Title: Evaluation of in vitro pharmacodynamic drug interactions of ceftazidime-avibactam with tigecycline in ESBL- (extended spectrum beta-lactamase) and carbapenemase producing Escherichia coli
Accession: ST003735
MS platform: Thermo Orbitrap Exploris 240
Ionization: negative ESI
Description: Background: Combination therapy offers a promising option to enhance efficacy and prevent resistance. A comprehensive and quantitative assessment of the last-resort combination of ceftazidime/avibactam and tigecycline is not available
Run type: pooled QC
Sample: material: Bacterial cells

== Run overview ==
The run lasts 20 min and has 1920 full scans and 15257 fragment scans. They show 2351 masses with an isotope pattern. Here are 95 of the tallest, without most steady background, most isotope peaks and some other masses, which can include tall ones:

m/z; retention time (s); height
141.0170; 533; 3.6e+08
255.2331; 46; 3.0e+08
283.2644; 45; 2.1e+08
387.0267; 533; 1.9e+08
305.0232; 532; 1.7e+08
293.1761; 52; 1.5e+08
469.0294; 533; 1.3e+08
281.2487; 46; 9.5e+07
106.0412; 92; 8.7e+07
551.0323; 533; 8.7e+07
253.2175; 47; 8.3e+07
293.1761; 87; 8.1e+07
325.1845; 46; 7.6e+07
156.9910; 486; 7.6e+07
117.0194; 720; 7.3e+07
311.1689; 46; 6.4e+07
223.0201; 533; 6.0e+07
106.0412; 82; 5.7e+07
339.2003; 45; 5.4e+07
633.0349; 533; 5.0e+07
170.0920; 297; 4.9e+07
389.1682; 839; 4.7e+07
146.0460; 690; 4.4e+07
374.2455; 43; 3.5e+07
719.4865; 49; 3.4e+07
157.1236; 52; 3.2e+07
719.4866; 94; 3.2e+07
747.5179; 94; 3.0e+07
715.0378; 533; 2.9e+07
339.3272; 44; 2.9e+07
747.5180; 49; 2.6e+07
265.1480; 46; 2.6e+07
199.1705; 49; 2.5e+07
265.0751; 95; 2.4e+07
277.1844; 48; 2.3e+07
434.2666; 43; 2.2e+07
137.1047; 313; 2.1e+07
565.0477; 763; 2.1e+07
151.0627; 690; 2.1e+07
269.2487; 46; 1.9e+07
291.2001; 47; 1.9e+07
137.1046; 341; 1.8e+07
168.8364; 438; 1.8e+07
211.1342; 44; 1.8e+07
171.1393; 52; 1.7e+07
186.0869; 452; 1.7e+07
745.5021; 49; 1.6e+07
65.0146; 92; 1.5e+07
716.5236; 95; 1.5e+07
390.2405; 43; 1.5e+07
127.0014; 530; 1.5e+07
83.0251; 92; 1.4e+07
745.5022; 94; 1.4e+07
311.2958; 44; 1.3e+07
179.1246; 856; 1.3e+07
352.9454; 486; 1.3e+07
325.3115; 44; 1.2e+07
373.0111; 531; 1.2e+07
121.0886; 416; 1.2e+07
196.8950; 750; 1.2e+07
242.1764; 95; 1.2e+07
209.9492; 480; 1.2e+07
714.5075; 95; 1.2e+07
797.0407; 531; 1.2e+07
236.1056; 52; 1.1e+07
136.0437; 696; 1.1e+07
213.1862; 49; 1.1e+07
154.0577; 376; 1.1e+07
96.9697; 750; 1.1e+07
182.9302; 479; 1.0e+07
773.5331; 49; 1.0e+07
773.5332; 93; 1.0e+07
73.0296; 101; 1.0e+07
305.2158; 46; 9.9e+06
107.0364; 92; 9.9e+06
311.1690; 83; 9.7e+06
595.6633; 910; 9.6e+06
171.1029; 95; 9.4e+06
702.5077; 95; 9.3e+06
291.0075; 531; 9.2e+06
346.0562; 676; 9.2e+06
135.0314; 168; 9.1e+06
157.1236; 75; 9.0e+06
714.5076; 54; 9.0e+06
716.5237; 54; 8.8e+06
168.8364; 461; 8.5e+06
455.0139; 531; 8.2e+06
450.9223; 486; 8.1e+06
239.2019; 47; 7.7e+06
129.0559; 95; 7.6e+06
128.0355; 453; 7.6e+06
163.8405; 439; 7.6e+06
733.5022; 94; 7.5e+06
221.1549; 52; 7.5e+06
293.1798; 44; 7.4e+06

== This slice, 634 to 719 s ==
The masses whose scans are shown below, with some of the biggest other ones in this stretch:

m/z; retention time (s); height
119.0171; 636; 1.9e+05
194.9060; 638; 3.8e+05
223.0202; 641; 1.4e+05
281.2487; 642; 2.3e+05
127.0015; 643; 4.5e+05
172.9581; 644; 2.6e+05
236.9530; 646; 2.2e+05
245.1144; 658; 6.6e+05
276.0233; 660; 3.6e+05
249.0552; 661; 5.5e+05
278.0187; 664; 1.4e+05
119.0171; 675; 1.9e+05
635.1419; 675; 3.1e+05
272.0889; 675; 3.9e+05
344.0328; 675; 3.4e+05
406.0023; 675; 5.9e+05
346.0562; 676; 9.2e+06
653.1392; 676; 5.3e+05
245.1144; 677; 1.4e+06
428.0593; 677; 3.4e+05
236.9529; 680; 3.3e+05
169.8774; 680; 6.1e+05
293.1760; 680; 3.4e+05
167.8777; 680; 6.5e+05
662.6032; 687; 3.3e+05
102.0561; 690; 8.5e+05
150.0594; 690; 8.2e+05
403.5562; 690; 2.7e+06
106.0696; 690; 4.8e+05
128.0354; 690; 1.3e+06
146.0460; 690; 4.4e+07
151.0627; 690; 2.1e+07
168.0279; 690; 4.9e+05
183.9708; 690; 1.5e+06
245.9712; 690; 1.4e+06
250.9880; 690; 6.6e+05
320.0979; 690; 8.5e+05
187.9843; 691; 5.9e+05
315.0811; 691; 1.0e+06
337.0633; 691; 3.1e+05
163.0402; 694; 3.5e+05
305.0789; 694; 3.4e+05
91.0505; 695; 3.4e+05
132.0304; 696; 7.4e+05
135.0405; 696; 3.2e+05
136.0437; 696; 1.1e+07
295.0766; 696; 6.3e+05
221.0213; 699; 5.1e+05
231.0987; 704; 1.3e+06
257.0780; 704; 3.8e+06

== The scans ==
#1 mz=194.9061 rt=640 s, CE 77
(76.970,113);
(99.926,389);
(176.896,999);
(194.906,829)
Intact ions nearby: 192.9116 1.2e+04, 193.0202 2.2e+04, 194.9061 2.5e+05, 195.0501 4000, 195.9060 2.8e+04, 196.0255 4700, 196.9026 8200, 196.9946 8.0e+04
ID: Reads as inorganic or metal-containing ion.

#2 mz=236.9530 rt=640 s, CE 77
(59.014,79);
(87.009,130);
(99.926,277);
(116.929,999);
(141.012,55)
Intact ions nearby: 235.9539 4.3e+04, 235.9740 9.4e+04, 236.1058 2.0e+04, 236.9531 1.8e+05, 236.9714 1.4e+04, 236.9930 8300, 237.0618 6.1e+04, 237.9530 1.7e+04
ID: Reads as inorganic or metal-containing ion. This scan alone may not settle the call.

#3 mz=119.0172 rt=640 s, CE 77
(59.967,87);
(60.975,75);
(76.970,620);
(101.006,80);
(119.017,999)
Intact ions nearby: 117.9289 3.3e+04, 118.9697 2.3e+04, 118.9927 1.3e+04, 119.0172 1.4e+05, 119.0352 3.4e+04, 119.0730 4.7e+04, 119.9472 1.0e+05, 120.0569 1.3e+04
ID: Ion formula probably C4H7O2S-.
Peak assignments:
60.975 CHOS- (loss of C3H6O)
76.970 CHO2S- (loss of C3H6)
101.006 C4H5OS- (loss of H2O)
119.017 C4H7O2S- precursor

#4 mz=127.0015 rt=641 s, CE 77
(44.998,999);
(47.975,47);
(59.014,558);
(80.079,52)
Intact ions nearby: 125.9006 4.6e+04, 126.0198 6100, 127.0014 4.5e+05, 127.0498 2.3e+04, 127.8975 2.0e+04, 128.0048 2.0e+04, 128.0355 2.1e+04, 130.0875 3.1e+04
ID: Likely salt cluster ion: C3H4O4Na-. This scan alone may not settle the call.

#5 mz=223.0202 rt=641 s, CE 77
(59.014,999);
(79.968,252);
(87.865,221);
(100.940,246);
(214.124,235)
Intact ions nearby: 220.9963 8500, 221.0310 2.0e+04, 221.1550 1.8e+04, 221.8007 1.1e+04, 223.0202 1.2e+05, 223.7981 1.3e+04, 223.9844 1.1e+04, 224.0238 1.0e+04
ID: Likely salt cluster ion: C6H9O6Na2-. This scan alone may not settle the call.

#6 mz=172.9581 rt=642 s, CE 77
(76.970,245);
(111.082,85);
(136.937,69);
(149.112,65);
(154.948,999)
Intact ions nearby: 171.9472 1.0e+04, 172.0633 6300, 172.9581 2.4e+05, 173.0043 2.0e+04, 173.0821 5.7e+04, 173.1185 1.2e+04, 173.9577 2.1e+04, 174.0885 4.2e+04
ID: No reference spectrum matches. Ranked ion formulas (unconfirmed): C5H2ClN2OS-, score 0.26. Losses from the precursor: H2O to 154.948.

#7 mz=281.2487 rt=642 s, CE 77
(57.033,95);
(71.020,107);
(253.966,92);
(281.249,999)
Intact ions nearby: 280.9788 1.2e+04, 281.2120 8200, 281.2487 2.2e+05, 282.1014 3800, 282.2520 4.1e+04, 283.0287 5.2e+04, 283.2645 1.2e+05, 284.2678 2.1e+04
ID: Ion formula probably C18H33O2-.

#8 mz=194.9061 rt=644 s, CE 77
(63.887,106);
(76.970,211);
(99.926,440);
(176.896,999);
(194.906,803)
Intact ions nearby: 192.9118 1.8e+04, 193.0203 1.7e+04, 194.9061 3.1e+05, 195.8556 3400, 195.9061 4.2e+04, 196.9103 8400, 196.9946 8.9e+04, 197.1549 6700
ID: Reads as inorganic or metal-containing ion.

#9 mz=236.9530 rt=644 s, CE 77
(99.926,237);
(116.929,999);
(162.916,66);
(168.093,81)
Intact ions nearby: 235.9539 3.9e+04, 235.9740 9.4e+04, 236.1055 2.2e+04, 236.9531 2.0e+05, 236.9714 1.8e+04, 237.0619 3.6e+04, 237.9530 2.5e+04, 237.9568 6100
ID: Reads as metal adduct ion.

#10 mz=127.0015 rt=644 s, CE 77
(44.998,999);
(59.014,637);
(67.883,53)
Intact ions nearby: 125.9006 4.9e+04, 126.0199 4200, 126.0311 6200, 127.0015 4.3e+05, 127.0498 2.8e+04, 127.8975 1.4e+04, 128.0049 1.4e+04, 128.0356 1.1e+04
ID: Likely salt cluster ion: C3H4O4Na-.

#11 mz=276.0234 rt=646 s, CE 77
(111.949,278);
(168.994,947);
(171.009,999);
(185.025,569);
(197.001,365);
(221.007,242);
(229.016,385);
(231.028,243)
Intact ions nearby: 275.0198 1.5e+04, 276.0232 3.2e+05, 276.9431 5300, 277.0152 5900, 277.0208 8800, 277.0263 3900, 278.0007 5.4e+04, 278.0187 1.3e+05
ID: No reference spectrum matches. Ranked ion formulas (unconfirmed): C14H8ClFNO2-, score 0.82. The first would be C14H9ClFNO2 as [M-H]-.

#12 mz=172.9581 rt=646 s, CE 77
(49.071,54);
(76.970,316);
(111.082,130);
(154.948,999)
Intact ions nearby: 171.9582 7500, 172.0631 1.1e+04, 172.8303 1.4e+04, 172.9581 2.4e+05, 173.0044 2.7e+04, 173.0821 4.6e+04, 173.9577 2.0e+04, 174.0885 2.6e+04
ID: Reads as inorganic or metal-containing ion.

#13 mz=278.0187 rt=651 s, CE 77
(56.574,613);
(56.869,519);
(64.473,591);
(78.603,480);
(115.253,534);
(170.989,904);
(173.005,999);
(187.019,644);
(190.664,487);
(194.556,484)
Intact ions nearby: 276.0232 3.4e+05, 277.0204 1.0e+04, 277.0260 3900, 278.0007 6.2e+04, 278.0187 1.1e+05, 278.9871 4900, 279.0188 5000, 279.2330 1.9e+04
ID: Likely calcium adduct ion: CaC16H11Cl-.

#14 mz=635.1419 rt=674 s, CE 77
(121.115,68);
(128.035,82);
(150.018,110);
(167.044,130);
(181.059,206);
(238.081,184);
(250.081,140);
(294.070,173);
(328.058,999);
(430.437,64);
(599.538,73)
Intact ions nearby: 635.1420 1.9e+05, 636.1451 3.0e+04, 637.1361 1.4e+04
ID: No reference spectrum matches. Ranked ion formulas (unconfirmed): C33H23N4O10-, score 0.10.

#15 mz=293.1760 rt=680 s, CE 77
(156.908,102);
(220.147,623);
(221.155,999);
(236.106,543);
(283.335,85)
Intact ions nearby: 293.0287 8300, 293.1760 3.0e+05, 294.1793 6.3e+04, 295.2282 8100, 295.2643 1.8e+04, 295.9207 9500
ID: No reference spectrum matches. Ranked ion formulas (unconfirmed): C17H25O4-, score 0.89.

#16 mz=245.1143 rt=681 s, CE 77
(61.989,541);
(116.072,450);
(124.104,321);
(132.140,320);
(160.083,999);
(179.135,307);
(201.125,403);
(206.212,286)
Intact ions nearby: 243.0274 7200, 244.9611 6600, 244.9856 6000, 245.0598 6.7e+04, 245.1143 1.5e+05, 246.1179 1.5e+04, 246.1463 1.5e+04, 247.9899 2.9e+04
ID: Composition C10H17N2O5-; not identified further. This scan alone may not settle the call. Some main peaks are unassigned, so the spectrum may be mixed.

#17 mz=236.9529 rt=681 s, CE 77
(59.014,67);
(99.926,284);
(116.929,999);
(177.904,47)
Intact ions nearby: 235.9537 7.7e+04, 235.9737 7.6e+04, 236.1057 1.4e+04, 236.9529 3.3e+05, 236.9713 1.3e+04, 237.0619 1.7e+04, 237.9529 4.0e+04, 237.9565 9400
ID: Reads as inorganic or metal-containing ion. This scan alone may not settle the call.

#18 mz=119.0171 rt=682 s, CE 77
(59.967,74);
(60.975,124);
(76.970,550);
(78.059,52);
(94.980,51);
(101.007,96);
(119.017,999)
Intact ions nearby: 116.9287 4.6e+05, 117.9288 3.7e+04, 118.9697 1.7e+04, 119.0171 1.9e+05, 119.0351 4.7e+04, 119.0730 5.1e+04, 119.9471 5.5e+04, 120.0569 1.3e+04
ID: Ion formula probably C4H7O2S-. Class: Sulfonyls.
Peak assignments:
60.975 CHOS- (loss of C3H6O)
76.970 CHO2S- (loss of C3H6)
101.007 C4H5OS- (loss of H2O)
119.017 C4H7O2S- precursor

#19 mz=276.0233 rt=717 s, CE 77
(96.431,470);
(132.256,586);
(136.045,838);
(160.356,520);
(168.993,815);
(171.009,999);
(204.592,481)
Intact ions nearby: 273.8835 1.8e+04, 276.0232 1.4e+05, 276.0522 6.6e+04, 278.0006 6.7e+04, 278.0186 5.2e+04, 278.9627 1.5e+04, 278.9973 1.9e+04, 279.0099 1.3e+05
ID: Likely calcium adduct ion: CaC13H13O2Cl-.

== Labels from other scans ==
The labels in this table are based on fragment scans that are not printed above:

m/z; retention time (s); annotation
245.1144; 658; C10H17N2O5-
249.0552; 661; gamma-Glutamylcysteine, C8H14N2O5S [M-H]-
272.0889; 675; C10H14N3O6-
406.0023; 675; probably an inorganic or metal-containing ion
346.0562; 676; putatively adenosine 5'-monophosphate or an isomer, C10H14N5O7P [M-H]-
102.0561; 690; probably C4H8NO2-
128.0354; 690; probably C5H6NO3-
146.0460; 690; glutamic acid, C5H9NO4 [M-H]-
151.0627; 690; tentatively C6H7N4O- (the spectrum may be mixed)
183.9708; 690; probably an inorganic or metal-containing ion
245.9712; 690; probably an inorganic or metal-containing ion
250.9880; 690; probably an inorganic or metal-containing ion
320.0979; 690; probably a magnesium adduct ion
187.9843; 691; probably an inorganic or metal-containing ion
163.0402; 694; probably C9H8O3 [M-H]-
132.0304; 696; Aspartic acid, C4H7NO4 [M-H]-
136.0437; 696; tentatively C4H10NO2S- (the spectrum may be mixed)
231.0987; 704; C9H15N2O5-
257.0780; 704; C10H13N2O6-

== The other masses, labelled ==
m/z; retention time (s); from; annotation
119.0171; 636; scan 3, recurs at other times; tentatively C4H7O2S- (perhaps background, or a peak's tail)
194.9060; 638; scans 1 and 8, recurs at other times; probably an inorganic or metal-containing ion (perhaps background, or a peak's tail)
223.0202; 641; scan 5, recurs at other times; probably a salt cluster ion (perhaps background, or a peak's tail)
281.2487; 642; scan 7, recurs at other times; tentatively C18H33O2- (perhaps background, or a peak's tail)
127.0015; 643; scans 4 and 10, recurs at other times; probably a salt cluster ion (perhaps background, or a peak's tail)
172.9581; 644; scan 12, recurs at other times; probably an inorganic or metal-containing ion (perhaps background, or a peak's tail)
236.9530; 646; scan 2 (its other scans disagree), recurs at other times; probably an inorganic or metal-containing ion (perhaps background, or a peak's tail)
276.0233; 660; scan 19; probably a calcium adduct ion
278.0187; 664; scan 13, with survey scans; probably an isotope peak of 276.0233
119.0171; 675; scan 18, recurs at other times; tentatively C4H7O2S- (perhaps background, or a peak's tail)
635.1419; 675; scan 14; unknown
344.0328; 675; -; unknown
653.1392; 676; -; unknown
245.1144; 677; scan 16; probably C10H17N2O5- (the spectrum may be mixed)
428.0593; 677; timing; probably [M-H+CH3COONa]- of the molecule that gives 346.0562 (putatively adenosine 5'-monophosphate or an isomer)
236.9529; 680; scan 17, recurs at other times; probably an inorganic or metal-containing ion (perhaps background, or a peak's tail)
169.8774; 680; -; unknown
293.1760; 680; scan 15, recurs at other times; unknown (perhaps background, or a peak's tail)
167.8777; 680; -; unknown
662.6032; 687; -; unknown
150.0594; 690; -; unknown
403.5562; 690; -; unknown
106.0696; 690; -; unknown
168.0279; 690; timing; probably [M+Na-2H]- of the molecule that gives 146.0460 (glutamic acid)
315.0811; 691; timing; probably [2M+Na-2H]- of the molecule that gives 146.0460 (glutamic acid)
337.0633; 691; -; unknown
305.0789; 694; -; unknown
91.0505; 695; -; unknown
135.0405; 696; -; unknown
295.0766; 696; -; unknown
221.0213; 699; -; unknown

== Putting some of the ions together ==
- At 676 s, 2 masses probably come from one molecule, putatively adenosine 5'-monophosphate or an isomer (C10H14N5O7P): 346.0562 [M-H]- and 428.0593 [M-H+CH3COONa]-.
- At 690 s, 3 masses probably come from one molecule, glutamic acid (C5H9NO4): 146.0460 [M-H]-, 168.0279 [M+Na-2H]- and 315.0811 [2M+Na-2H]-.